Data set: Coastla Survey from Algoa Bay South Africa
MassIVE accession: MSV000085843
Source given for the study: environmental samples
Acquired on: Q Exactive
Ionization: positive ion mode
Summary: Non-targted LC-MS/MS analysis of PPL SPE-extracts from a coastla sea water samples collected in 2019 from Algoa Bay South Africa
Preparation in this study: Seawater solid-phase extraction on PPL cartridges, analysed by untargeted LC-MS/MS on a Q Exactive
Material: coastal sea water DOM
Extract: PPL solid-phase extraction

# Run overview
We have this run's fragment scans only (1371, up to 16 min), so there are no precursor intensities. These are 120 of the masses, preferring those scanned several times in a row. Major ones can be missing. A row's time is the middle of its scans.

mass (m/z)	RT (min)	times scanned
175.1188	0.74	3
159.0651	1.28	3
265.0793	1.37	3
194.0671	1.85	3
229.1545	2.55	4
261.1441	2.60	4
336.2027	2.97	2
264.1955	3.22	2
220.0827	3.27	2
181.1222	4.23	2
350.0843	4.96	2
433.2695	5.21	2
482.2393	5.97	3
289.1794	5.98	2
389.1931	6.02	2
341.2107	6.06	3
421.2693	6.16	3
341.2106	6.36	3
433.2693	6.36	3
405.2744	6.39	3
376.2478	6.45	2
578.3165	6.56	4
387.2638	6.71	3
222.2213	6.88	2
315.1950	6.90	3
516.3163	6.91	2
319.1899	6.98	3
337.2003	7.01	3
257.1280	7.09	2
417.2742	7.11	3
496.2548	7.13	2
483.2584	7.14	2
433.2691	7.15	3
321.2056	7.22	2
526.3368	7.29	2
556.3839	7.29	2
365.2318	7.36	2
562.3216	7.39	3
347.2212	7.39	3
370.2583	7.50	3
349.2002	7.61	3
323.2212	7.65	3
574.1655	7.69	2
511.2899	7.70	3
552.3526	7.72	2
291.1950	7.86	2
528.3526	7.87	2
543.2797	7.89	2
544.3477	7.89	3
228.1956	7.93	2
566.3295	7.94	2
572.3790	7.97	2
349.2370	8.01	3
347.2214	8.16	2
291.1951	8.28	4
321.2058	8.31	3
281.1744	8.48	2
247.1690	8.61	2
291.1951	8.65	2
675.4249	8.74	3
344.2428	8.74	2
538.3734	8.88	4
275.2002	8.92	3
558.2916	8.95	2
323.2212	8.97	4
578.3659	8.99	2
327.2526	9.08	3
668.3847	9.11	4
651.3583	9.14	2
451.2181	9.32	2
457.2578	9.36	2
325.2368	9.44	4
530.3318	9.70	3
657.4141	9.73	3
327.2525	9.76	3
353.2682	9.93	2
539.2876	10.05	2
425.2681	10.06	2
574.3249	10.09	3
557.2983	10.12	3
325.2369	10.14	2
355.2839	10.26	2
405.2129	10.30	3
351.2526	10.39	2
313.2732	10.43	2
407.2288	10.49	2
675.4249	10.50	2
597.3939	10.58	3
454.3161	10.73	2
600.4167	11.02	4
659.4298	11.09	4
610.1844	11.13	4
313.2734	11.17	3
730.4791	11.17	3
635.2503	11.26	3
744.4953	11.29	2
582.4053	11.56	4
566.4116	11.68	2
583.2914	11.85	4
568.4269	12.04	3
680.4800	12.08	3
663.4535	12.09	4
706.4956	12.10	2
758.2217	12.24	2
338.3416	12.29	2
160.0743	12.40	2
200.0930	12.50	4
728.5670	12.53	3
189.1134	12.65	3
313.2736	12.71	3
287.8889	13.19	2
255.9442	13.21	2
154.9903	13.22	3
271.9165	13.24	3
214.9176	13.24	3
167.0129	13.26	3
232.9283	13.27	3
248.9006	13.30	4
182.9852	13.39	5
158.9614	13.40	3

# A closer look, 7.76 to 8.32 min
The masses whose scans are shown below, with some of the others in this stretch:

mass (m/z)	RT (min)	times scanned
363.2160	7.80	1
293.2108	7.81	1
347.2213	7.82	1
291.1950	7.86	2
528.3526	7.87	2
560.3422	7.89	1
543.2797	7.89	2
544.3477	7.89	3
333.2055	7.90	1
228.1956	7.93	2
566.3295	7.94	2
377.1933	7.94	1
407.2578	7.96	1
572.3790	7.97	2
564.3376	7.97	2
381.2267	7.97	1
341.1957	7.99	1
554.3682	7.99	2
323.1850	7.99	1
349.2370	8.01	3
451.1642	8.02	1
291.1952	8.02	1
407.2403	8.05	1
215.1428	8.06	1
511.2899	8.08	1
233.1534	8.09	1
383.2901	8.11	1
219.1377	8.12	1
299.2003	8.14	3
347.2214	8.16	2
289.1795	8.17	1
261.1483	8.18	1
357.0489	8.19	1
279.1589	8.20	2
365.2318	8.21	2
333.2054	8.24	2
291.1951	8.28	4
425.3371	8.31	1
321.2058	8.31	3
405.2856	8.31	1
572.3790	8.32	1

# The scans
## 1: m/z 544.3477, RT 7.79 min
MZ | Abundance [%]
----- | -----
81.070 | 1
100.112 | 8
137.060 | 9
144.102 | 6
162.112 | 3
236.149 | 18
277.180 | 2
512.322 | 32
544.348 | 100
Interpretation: C28H50NO9+ fits the precursor's mass; [M+H]+ of C28H49NO9. Structure not assigned.
Fragment ions: m/z 81.070 C6H9+; m/z 100.112 C6H14N+; m/z 137.060 C8H9O2+; m/z 144.102 C7H14NO2+; m/z 162.112 C7H16NO3+; m/z 236.149 C10H22NO5+; m/z 277.180 C17H25O3+; m/z 512.322 C27H46NO8+ (CH4O lost); m/z 544.348 C28H50NO9+ (precursor)

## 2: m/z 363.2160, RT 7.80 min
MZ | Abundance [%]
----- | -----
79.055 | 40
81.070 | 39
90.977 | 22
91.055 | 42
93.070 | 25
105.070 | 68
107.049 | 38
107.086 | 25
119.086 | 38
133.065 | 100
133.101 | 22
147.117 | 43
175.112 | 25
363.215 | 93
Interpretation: The ion is C21H31O5+. (p = 0.99).
Fragment ions: m/z 79.055 C6H7+; m/z 81.070 C6H9+; m/z 91.055 C7H7+; m/z 93.070 C7H9+; m/z 105.070 C8H9+; m/z 107.049 C7H7O+; m/z 107.086 C8H11+; m/z 119.086 C9H11+; m/z 133.065 C9H9O+; m/z 147.117 C11H15+; m/z 175.112 C12H15O+ (C9H16O4 lost); m/z 363.215 C21H31O5+ (precursor)

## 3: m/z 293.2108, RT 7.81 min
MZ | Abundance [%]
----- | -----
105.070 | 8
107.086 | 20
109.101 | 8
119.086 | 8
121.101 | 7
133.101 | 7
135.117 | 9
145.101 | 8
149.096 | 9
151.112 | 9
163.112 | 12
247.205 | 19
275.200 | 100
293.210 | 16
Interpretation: The ion is C18H29O3+. (p = 1.00).
Fragment ions: m/z 105.070 C8H9+ (C10H20O3 lost); m/z 107.086 C8H11+ (C10H18O3 lost); m/z 109.101 C8H13+ (C10H16O3 lost); m/z 119.086 C9H11+ (C9H18O3 lost); m/z 135.117 C10H15+ (C8H14O3 lost); m/z 145.101 C11H13+ (C7H16O3 lost); m/z 149.096 C10H13O+ (C8H16O2 lost); m/z 151.112 C10H15O+ (C8H14O2 lost); m/z 163.112 C11H15O+ (C7H14O2 lost); m/z 247.205 C17H27O+ (CH2O2 lost); m/z 275.200 C18H27O2+ (H2O lost); m/z 293.210 C18H29O3+ (precursor)

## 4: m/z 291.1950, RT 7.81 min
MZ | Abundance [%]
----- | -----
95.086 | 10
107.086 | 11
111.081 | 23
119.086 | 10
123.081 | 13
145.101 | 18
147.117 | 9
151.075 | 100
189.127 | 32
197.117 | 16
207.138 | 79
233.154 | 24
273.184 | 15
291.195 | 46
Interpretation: The ion is C18H27O3+. (p = 0.99).
Fragment ions: m/z 95.086 C7H11+ (C11H16O3 lost); m/z 107.086 C8H11+ (C10H16O3 lost); m/z 111.081 C7H11O+ (C11H16O2 lost); m/z 119.086 C9H11+ (C9H16O3 lost); m/z 123.081 C8H11O+ (C10H16O2 lost); m/z 145.101 C11H13+ (C7H14O3 lost); m/z 147.117 C11H15+ (C7H12O3 lost); m/z 151.075 C9H11O2+ (C9H16O lost); m/z 189.127 C13H17O+ (C5H10O2 lost); m/z 197.117 C11H17O3+ (C7H10 lost); m/z 207.138 C13H19O2+ (C5H8O lost); m/z 233.154 C15H21O2+ (C3H6O lost); m/z 273.184 C18H25O2+ (H2O lost); m/z 291.195 C18H27O3+ (precursor)

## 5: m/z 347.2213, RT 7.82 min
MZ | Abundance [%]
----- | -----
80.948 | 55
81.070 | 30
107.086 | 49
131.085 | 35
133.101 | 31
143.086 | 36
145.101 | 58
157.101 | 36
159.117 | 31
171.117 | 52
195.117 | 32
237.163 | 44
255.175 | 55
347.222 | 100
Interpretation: The ion is C21H31O4+. (p = 1.00).
Fragment ions: m/z 81.070 C6H9+; m/z 107.086 C8H11+; m/z 131.085 C10H11+; m/z 143.086 C11H11+; m/z 145.101 C11H13+; m/z 157.101 C12H13+ (C9H18O4 lost); m/z 159.117 C12H15+ (C9H16O4 lost); m/z 171.117 C13H15+ (C8H16O4 lost); m/z 237.163 C18H21+; m/z 255.175 C18H23O+ (C3H8O3 lost); m/z 347.222 C21H31O4+ (precursor)

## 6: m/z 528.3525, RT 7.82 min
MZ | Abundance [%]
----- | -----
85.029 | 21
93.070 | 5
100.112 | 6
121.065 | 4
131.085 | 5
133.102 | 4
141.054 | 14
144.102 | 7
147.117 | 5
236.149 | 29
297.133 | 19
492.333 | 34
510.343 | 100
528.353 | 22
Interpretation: C28H50NO8+; most likely C28H49NO8 as [M+H]+. No structure assigned. (p = 0.96).
Fragment ions: m/z 85.029 C4H5O2+; m/z 93.070 C7H9+; m/z 100.112 C6H14N+; m/z 121.065 C8H9O+; m/z 131.085 C10H11+; m/z 141.054 C7H9O3+; m/z 144.102 C7H14NO2+; m/z 147.117 C11H15+; m/z 236.149 C10H22NO5+; m/z 297.133 C15H21O6+; m/z 492.333 C28H46NO6+ (2 H2O lost); m/z 510.343 C28H48NO7+ (H2O lost); m/z 528.353 C28H50NO8+ (precursor)

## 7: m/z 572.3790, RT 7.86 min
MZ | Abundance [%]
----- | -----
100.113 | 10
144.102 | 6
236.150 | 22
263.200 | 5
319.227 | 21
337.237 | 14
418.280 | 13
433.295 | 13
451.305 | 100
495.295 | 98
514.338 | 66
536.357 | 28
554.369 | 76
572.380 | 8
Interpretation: Level 4: C30H53NO9 | [M+H]+.
Fragment ions: m/z 100.113 C6H14N+; m/z 144.102 C7H14NO2+; m/z 236.150 C10H22NO5+; m/z 263.200 C17H27O2+; m/z 319.227 C20H31O3+; m/z 337.237 C20H33O4+; m/z 418.280 C21H40NO7+ (C9H14O2 lost); m/z 451.305 C26H43O6+ (C4H11NO3 lost); m/z 495.295 C27H43O8+; m/z 514.338 C27H48NO8+ (C3H6O lost); m/z 554.369 C30H52NO8+ (H2O lost); m/z 572.380 C30H54NO9+ (precursor)

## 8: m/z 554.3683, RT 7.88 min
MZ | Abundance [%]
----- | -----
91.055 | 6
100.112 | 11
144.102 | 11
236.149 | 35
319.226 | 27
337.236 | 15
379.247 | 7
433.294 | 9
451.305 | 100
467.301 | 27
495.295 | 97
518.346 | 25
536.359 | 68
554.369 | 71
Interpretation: Comes out with scan 7, and the two masses fit one molecule, C30H53NO9, as [M+H]+ there and [M+H-H2O]+ here. Without that clue: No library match. Formula: undetermined. Mass differences fit H2O to 536.359, C3H9N to 495.295. Small ions: 144.102 C7H14NO2+, 100.112 C6H14N+.

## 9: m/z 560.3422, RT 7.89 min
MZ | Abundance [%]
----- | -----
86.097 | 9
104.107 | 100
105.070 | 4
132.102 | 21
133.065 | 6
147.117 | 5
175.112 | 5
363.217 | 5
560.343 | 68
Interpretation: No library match. Ranked ion formulas (unconfirmed): C28H50NO10+, score 0.77. If C28H50NO10+: fragments: 175.112 C12H15O+, 147.117 C11H15+, 133.065 C9H9O+, 105.070 C8H9+.

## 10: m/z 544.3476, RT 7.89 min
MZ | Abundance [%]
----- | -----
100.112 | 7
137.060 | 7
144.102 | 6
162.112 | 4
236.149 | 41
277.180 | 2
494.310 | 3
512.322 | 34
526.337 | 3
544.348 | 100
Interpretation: Formula C28H49NO9 ([M+H]+), rings plus double bonds: 5. No structure assigned.
Fragment ions: m/z 100.112 C6H14N+; m/z 137.060 C8H9O2+; m/z 144.102 C7H14NO2+; m/z 162.112 C7H16NO3+; m/z 236.149 C10H22NO5+; m/z 277.180 C17H25O3+; m/z 512.322 C27H46NO8+ (CH4O lost); m/z 526.337 C28H48NO8+ (H2O lost); m/z 544.348 C28H50NO9+ (precursor)

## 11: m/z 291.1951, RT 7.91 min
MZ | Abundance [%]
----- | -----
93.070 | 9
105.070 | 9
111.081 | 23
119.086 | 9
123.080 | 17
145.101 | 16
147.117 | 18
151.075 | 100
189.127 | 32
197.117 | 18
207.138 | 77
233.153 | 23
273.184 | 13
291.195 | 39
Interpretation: The ion is C18H27O3+. (p = 0.99).
Fragment ions: m/z 93.070 C7H9+ (C11H18O3 lost); m/z 105.070 C8H9+ (C10H18O3 lost); m/z 111.081 C7H11O+ (C11H16O2 lost); m/z 119.086 C9H11+ (C9H16O3 lost); m/z 123.080 C8H11O+ (C10H16O2 lost); m/z 145.101 C11H13+ (C7H14O3 lost); m/z 147.117 C11H15+ (C7H12O3 lost); m/z 151.075 C9H11O2+ (C9H16O lost); m/z 189.127 C13H17O+ (C5H10O2 lost); m/z 197.117 C11H17O3+ (C7H10 lost); m/z 207.138 C13H19O2+ (C5H8O lost); m/z 233.153 C15H21O2+ (C3H6O lost); m/z 291.195 C18H27O3+ (precursor)

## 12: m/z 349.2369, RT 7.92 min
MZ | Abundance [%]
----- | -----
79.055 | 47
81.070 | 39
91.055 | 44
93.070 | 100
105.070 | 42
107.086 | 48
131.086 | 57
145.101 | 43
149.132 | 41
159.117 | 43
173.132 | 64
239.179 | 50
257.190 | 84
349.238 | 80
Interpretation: The ion is C21H33O4+. (p = 1.00).
Fragment ions: m/z 79.055 C6H7+; m/z 81.070 C6H9+; m/z 91.055 C7H7+; m/z 93.070 C7H9+; m/z 105.070 C8H9+; m/z 107.086 C8H11+; m/z 131.086 C10H11+; m/z 145.101 C11H13+; m/z 149.132 C11H17+; m/z 159.117 C12H15+ (C9H18O4 lost); m/z 173.132 C13H17+ (C8H16O4 lost); m/z 239.179 C18H23+; m/z 257.190 C18H25O+ (C3H8O3 lost); m/z 349.238 C21H33O4+ (precursor)

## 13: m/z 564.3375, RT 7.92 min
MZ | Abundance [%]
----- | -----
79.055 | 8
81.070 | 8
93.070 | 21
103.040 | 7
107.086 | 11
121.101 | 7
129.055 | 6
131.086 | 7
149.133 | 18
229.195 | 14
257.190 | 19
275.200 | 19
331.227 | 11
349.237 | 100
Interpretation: C27H50NO11+; most likely C27H46O11 as [M+NH4]+. No structure assigned. Much of the strong signal is not assigned to this ion.

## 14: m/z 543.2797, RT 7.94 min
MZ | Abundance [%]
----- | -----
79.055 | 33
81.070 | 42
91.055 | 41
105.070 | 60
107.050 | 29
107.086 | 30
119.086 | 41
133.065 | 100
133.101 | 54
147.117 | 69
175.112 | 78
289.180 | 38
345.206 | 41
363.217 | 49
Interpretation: The ion is C27H43O11+. (p = 0.99).
Fragment ions: m/z 79.055 C6H7+; m/z 81.070 C6H9+; m/z 91.055 C7H7+; m/z 105.070 C8H9+; m/z 107.050 C7H7O+; m/z 107.086 C8H11+; m/z 119.086 C9H11+; m/z 133.065 C9H9O+; m/z 147.117 C11H15+; m/z 175.112 C12H15O+; m/z 289.180 C18H25O3+; m/z 345.206 C21H29O4+ (C6H14O7 lost); m/z 363.217 C21H31O5+ (C6H12O6 lost)

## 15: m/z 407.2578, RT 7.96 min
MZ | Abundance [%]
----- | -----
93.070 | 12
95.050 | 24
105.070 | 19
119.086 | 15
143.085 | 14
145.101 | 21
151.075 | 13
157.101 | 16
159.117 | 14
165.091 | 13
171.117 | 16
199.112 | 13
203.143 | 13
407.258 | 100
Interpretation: Best ion formula, uncertain: C27H35O3+. (p = 0.84).
Fragment ions: m/z 93.070 C7H9+; m/z 95.050 C6H7O+; m/z 105.070 C8H9+; m/z 119.086 C9H11+; m/z 143.085 C11H11+; m/z 145.101 C11H13+; m/z 151.075 C9H11O2+; m/z 157.101 C12H13+; m/z 159.117 C12H15+; m/z 165.091 C10H13O2+; m/z 171.117 C13H15+; m/z 199.112 C14H15O+; m/z 203.143 C14H19O+; m/z 407.258 C27H35O3+ (precursor)

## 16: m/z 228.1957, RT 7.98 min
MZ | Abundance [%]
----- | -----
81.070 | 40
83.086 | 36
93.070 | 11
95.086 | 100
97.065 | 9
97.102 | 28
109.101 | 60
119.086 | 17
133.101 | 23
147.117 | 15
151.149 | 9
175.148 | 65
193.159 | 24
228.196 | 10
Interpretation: The ion is C13H26NO2+. (p = 1.00).
Fragment ions: m/z 81.070 C6H9+ (C7H17NO2 lost); m/z 83.086 C6H11+ (C7H15NO2 lost); m/z 93.070 C7H9+; m/z 95.086 C7H11+ (C6H15NO2 lost); m/z 97.065 C6H9O+ (C7H17NO lost); m/z 97.102 C7H13+ (C6H13NO2 lost); m/z 109.101 C8H13+ (C5H13NO2 lost); m/z 119.086 C9H11+; m/z 147.117 C11H15+; m/z 151.149 C11H19+ (C2H7NO2 lost); m/z 175.148 C13H19+ (2 H2O + NH3 lost); m/z 193.159 C13H21O+ (H2O + NH3 lost); m/z 228.196 C13H26NO2+ (precursor)

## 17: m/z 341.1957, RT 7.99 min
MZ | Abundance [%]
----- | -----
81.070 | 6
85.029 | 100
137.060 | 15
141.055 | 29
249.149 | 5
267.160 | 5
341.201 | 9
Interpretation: Best ion formula, uncertain: C18H29O6+. (p = 0.79).
Fragment ions: m/z 81.070 C6H9+; m/z 85.029 C4H5O2+; m/z 137.060 C8H9O2+; m/z 141.055 C7H9O3+; m/z 249.149 C15H21O3+ (C3H8O3 lost); m/z 267.160 C15H23O4+ (C3H6O2 lost)

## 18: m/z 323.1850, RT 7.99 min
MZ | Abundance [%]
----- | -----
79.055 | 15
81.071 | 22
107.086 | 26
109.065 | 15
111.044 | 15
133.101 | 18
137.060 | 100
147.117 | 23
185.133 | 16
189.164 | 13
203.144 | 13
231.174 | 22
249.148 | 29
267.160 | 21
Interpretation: C18H27O5+; most likely C18H26O5 as [M+H]+. No structure assigned. (p = 0.83).
Fragment ions: m/z 79.055 C6H7+; m/z 81.071 C6H9+; m/z 107.086 C8H11+; m/z 109.065 C7H9O+; m/z 111.044 C6H7O2+; m/z 137.060 C8H9O2+ (C10H18O3 lost); m/z 147.117 C11H15+ (C7H12O5 lost); m/z 185.133 C14H17+ (C4H10O5 lost); m/z 189.164 C14H21+ (C4H6O5 lost); m/z 203.144 C14H19O+ (C4H8O4 lost); m/z 231.174 C16H23O+ (C2H4O4 lost); m/z 249.148 C15H21O3+ (C3H6O2 lost); m/z 267.160 C15H23O4+ (C3H4O lost)

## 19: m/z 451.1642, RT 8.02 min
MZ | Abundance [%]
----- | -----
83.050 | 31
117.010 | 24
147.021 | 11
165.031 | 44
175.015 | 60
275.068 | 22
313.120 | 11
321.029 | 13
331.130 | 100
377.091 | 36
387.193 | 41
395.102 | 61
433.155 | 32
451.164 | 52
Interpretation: Best ion formula, uncertain: C19H33O8P2+. (p = 0.61).
Fragment ions: m/z 83.050 C5H7O+; m/z 147.021 C5H8O3P+; m/z 165.031 C5H10O4P+; m/z 175.015 C6H8O4P+; m/z 313.120 C15H22O5P+ (C4H11O3P lost); m/z 321.029 C11H15O7P2+ (C8H18O lost); m/z 395.102 C15H25O8P2+ (C4H8 lost); m/z 433.155 C19H31O7P2+ (H2O lost); m/z 451.164 C19H33O8P2+ (precursor)

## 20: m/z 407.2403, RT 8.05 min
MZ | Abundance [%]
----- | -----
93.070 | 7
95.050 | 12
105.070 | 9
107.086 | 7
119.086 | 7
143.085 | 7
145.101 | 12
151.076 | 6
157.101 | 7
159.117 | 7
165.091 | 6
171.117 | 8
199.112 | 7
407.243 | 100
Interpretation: C21H36NaO6+; most likely C21H36O6 as [M+Na]+. No structure assigned. (p = 0.83).
Fragment ions: m/z 93.070 C7H9+; m/z 95.050 C6H7O+; m/z 105.070 C8H9+; m/z 107.086 C8H11+; m/z 119.086 C9H11+; m/z 143.085 C11H11+; m/z 145.101 C11H13+; m/z 151.076 C9H11O2+; m/z 157.101 C12H13+; m/z 159.117 C12H15+; m/z 165.091 C10H13O2+; m/z 171.117 C13H15+; m/z 199.112 C14H15O+; m/z 407.243 C21H36NaO6+ (precursor)

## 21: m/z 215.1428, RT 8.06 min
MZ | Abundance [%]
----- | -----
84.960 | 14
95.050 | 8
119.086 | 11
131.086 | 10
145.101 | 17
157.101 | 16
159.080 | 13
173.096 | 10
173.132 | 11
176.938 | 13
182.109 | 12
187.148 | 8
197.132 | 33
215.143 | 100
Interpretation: The ion is C15H19O+. (p = 1.00). Likely class: Prenol lipids.
Fragment ions: m/z 95.050 C6H7O+ (C9H12 lost); m/z 119.086 C9H11+ (C6H8O lost); m/z 131.086 C10H11+ (C5H8O lost); m/z 145.101 C11H13+ (C4H6O lost); m/z 157.101 C12H13+ (C3H6O lost); m/z 159.080 C11H11O+ (C4H8 lost); m/z 173.096 C12H13O+ (C3H6 lost); m/z 173.132 C13H17+ (C2H2O lost); m/z 182.109 C14H14+•; m/z 187.148 C14H19+ (CO lost); m/z 197.132 C15H17+ (H2O lost); m/z 215.143 C15H19O+ (precursor)

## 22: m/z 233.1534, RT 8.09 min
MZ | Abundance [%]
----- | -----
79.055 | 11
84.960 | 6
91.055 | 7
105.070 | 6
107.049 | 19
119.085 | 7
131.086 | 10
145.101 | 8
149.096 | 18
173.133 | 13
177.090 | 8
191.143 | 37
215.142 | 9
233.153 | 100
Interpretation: The ion is C15H21O2+. (p = 1.00).
Fragment ions: m/z 79.055 C6H7+ (C9H14O2 lost); m/z 91.055 C7H7+ (C8H14O2 lost); m/z 105.070 C8H9+ (C7H12O2 lost); m/z 107.049 C7H7O+ (C8H14O lost); m/z 119.085 C9H11+ (C6H10O2 lost); m/z 131.086 C10H11+ (C5H10O2 lost); m/z 145.101 C11H13+ (C4H8O2 lost); m/z 149.096 C10H13O+ (C5H8O lost); m/z 173.133 C13H17+ (C2H4O2 lost); m/z 177.090 C11H13O2+ (C4H8 lost); m/z 191.143 C13H19O+ (C2H2O lost); m/z 233.153 C15H21O2+ (precursor)

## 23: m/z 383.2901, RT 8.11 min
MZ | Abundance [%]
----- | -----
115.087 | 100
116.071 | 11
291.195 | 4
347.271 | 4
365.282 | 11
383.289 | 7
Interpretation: C21H39N2O4+; most likely C21H38N2O4 as [M+H]+. No structure assigned. (p = 0.83).
Fragment ions: m/z 115.087 C5H11N2O+; m/z 116.071 C5H10NO2+; m/z 347.271 C21H35N2O2+ (2 H2O lost); m/z 383.289 C21H39N2O4+ (precursor)

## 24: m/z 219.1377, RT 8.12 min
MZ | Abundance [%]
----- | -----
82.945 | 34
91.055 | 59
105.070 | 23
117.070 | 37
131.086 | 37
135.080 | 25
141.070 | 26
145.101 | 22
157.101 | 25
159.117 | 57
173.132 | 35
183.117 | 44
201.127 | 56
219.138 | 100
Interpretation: The ion is C14H19O2+. (p = 1.00).
Fragment ions: m/z 91.055 C7H7+ (C7H12O2 lost); m/z 105.070 C8H9+ (C6H10O2 lost); m/z 117.070 C9H9+ (C5H10O2 lost); m/z 131.086 C10H11+ (C4H8O2 lost); m/z 135.080 C9H11O+ (C5H8O lost); m/z 141.070 C11H9+; m/z 145.101 C11H13+ (C3H6O2 lost); m/z 157.101 C12H13+ (C2H6O2 lost); m/z 159.117 C12H15+ (C2H4O2 lost); m/z 173.132 C13H17+ (CH2O2 lost); m/z 183.117 C14H15+ (2 H2O lost); m/z 201.127 C14H17O+ (H2O lost); m/z 219.138 C14H19O2+ (precursor)

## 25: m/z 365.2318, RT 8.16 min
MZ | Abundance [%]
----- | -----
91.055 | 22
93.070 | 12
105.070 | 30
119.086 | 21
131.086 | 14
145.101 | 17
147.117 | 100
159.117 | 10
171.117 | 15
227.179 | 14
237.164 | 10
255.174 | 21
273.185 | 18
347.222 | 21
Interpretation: The ion is C21H33O5+. (p = 1.00).
Fragment ions: m/z 91.055 C7H7+; m/z 93.070 C7H9+; m/z 105.070 C8H9+; m/z 119.086 C9H11+; m/z 131.086 C10H11+; m/z 145.101 C11H13+; m/z 147.117 C11H15+; m/z 159.117 C12H15+; m/z 171.117 C13H15+ (C8H18O5 lost); m/z 227.179 C17H23+ (C4H10O5 lost); m/z 237.164 C18H21+; m/z 255.174 C18H23O+; m/z 273.185 C18H25O2+ (C3H8O3 lost); m/z 347.222 C21H31O4+ (H2O lost)

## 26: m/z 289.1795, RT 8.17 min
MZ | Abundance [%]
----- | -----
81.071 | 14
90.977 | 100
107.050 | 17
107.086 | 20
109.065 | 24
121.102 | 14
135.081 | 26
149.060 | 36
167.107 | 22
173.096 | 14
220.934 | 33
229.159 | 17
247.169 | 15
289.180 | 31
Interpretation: C18H25O3+; most likely C18H24O3 as [M+H]+. No structure assigned. (p = 0.82).
Fragment ions: m/z 81.071 C6H9+; m/z 107.050 C7H7O+ (C11H18O2 lost); m/z 107.086 C8H11+ (C10H14O3 lost); m/z 109.065 C7H9O+ (C11H16O2 lost); m/z 135.081 C9H11O+ (C9H14O2 lost); m/z 149.060 C9H9O2+ (C9H16O lost); m/z 167.107 C10H15O2+ (C8H10O lost); m/z 173.096 C12H13O+ (C6H12O2 lost); m/z 229.159 C16H21O+ (C2H4O2 lost); m/z 247.169 C16H23O2+ (C2H2O lost); m/z 289.180 C18H25O3+ (precursor)

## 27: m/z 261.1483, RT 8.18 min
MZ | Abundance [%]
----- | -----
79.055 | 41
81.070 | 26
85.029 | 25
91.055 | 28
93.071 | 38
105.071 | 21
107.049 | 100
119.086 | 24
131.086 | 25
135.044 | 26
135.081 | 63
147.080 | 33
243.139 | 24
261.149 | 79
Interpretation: The ion is C16H21O3+. (p = 1.00).
Fragment ions: m/z 79.055 C6H7+ (C10H14O3 lost); m/z 81.070 C6H9+ (C10H12O3 lost); m/z 85.029 C4H5O2+ (C12H16O lost); m/z 91.055 C7H7+ (C9H14O3 lost); m/z 93.071 C7H9+ (C9H12O3 lost); m/z 105.071 C8H9+ (C8H12O3 lost); m/z 107.049 C7H7O+ (C9H14O2 lost); m/z 119.086 C9H11+ (C7H10O3 lost); m/z 131.086 C10H11+ (C6H10O3 lost); m/z 135.044 C8H7O2+ (C8H14O lost); m/z 135.081 C9H11O+ (C7H10O2 lost); m/z 147.080 C10H11O+ (C6H10O2 lost); m/z 243.139 C16H19O2+ (H2O lost); m/z 261.149 C16H21O3+ (precursor)

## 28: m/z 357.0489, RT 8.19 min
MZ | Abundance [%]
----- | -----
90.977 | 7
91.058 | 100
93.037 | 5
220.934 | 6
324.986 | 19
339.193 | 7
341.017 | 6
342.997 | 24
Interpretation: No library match. Ranked ion formulas (unconfirmed): C15H18ClN2O2S2+, score 0.14.

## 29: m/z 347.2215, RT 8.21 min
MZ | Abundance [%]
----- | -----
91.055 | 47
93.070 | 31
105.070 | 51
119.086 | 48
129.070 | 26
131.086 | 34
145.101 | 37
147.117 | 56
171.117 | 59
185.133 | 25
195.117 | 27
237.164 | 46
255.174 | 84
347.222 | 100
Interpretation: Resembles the [M+H-H2O]+ spectrum of FA 20:5;O (m/z 301.2162); the precursor differs by +CH2O2. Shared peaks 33, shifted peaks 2. Ion formula C21H31O4+. The scaffold is a hypothesis.
Fragment ions: m/z 91.055 C7H7+; m/z 93.070 C7H9+; m/z 105.070 C8H9+; m/z 119.086 C9H11+; m/z 129.070 C10H9+; m/z 131.086 C10H11+; m/z 145.101 C11H13+; m/z 147.117 C11H15+; m/z 171.117 C13H15+ (C8H16O4 lost); m/z 185.133 C14H17+ (C7H14O4 lost); m/z 237.164 C18H21+; m/z 255.174 C18H23O+ (C3H8O3 lost); m/z 347.222 C21H31O4+ (precursor)

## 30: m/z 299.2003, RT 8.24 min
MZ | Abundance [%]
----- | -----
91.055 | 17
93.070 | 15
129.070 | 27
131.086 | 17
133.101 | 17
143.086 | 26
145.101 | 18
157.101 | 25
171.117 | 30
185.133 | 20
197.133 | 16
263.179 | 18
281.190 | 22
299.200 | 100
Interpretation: The ion is C20H27O2+. (p = 1.00).
Fragment ions: m/z 91.055 C7H7+; m/z 93.070 C7H9+; m/z 129.070 C10H9+ (C10H18O2 lost); m/z 131.086 C10H11+ (C10H16O2 lost); m/z 143.086 C11H11+ (C9H16O2 lost); m/z 145.101 C11H13+ (C9H14O2 lost); m/z 157.101 C12H13+ (C8H14O2 lost); m/z 171.117 C13H15+ (C7H12O2 lost); m/z 185.133 C14H17+ (C6H10O2 lost); m/z 197.133 C15H17+ (C5H10O2 lost); m/z 263.179 C20H23+ (2 H2O lost); m/z 281.190 C20H25O+ (H2O lost); m/z 299.200 C20H27O2+ (precursor)

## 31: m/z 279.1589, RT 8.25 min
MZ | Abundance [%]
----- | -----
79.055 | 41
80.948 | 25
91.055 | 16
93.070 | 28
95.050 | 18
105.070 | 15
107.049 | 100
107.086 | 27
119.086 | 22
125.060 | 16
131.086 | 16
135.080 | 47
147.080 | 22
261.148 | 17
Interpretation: C16H23O4+; most likely C16H22O4 as [M+H]+. No structure assigned. (p = 0.73).
Fragment ions: m/z 79.055 C6H7+; m/z 91.055 C7H7+ (C9H16O4 lost); m/z 93.070 C7H9+ (C9H14O4 lost); m/z 95.050 C6H7O+ (C10H16O3 lost); m/z 105.070 C8H9+ (C8H14O4 lost); m/z 107.049 C7H7O+ (C9H16O3 lost); m/z 107.086 C8H11+ (C8H12O4 lost); m/z 119.086 C9H11+ (C7H12O4 lost); m/z 125.060 C7H9O2+ (C9H14O2 lost); m/z 131.086 C10H11+ (C6H12O4 lost); m/z 135.080 C9H11O+ (C7H12O3 lost); m/z 147.080 C10H11O+ (C6H12O3 lost)

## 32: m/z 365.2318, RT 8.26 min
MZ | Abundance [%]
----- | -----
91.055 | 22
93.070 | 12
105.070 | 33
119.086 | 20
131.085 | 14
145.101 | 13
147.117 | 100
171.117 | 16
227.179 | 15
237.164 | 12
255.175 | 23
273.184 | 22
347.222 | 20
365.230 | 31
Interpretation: The ion is C21H33O5+. (p = 1.00).
Fragment ions: m/z 91.055 C7H7+; m/z 93.070 C7H9+; m/z 105.070 C8H9+; m/z 119.086 C9H11+; m/z 131.085 C10H11+; m/z 145.101 C11H13+; m/z 147.117 C11H15+; m/z 171.117 C13H15+ (C8H18O5 lost); m/z 227.179 C17H23+ (C4H10O5 lost); m/z 237.164 C18H21+; m/z 255.175 C18H23O+; m/z 347.222 C21H31O4+ (H2O lost); m/z 365.230 C21H33O5+ (precursor)

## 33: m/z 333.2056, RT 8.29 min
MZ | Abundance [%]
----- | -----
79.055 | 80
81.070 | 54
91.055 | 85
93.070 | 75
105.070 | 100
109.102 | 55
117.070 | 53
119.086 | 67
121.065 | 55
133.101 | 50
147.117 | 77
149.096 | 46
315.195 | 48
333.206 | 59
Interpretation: The ion is C20H29O4+. (p = 1.00).
Fragment ions: m/z 79.055 C6H7+; m/z 81.070 C6H9+; m/z 91.055 C7H7+; m/z 93.070 C7H9+; m/z 105.070 C8H9+; m/z 109.102 C8H13+; m/z 117.070 C9H9+; m/z 119.086 C9H11+; m/z 121.065 C8H9O+; m/z 147.117 C11H15+ (C9H14O4 lost); m/z 149.096 C10H13O+ (C10H16O3 lost); m/z 333.206 C20H29O4+ (precursor)

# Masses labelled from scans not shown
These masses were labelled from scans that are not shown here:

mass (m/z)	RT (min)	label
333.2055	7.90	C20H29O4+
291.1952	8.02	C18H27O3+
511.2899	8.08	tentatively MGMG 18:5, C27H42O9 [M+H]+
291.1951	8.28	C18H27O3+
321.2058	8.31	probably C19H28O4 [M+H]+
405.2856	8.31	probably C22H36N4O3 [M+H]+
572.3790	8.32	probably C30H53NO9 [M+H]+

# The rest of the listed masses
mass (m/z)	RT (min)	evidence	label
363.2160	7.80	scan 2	C21H31O5+
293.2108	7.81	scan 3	C18H29O3+
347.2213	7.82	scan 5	C21H31O4+
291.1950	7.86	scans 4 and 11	C18H27O3+
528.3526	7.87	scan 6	probably C28H49NO8 [M+H]+
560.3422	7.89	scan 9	unassigned
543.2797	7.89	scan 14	C27H43O11+
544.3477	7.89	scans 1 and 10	probably C28H49NO9 [M+H]+
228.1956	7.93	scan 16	C13H26NO2+
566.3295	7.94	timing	probably [M+Na]+ of the molecule that gives 544.3477 (C28H49NO9)
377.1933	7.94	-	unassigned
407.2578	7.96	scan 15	tentatively C27H35O3+
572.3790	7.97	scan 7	probably C30H53NO9 [M+H]+
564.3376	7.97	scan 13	probably C27H46O11 [M+NH4]+ (the spectrum may be mixed)
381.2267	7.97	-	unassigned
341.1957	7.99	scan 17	tentatively C18H29O6+
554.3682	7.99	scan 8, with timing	probably [M+H-H2O]+ of the molecule that gives 572.3790 (C30H53NO9)
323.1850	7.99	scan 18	probably C18H26O5 [M+H]+
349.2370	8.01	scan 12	C21H33O4+
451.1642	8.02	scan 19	tentatively C19H33O8P2+
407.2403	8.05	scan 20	probably C21H36O6 [M+Na]+
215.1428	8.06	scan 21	C15H19O+
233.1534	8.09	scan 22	C15H21O2+
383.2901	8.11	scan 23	probably C21H38N2O4 [M+H]+
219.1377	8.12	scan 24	C14H19O2+
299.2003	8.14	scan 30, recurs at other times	C20H27O2+ (perhaps background, or a peak's tail)
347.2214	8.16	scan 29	C21H31O4+
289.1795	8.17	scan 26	probably C18H24O3 [M+H]+
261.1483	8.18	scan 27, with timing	probably [M+H-H2O]+ of the molecule that gives 279.1589 (C16H22O4)
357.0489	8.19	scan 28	unassigned
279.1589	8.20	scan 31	probably C16H22O4 [M+H]+
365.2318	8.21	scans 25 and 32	C21H33O5+
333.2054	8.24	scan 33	C20H29O4+
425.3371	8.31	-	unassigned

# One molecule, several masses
- At 7.89 min, 2 masses probably come from one molecule, C28H49NO9: 544.3477 [M+H]+ and 566.3295 [M+Na]+.
- At 7.97 min, 2 masses probably come from one molecule, C30H53NO9: 572.3790 [M+H]+ and 554.3682 [M+H-H2O]+.
- At 8.20 min, 2 masses probably come from one molecule, C16H22O4: 279.1589 [M+H]+ and 261.1483 [M+H-H2O]+.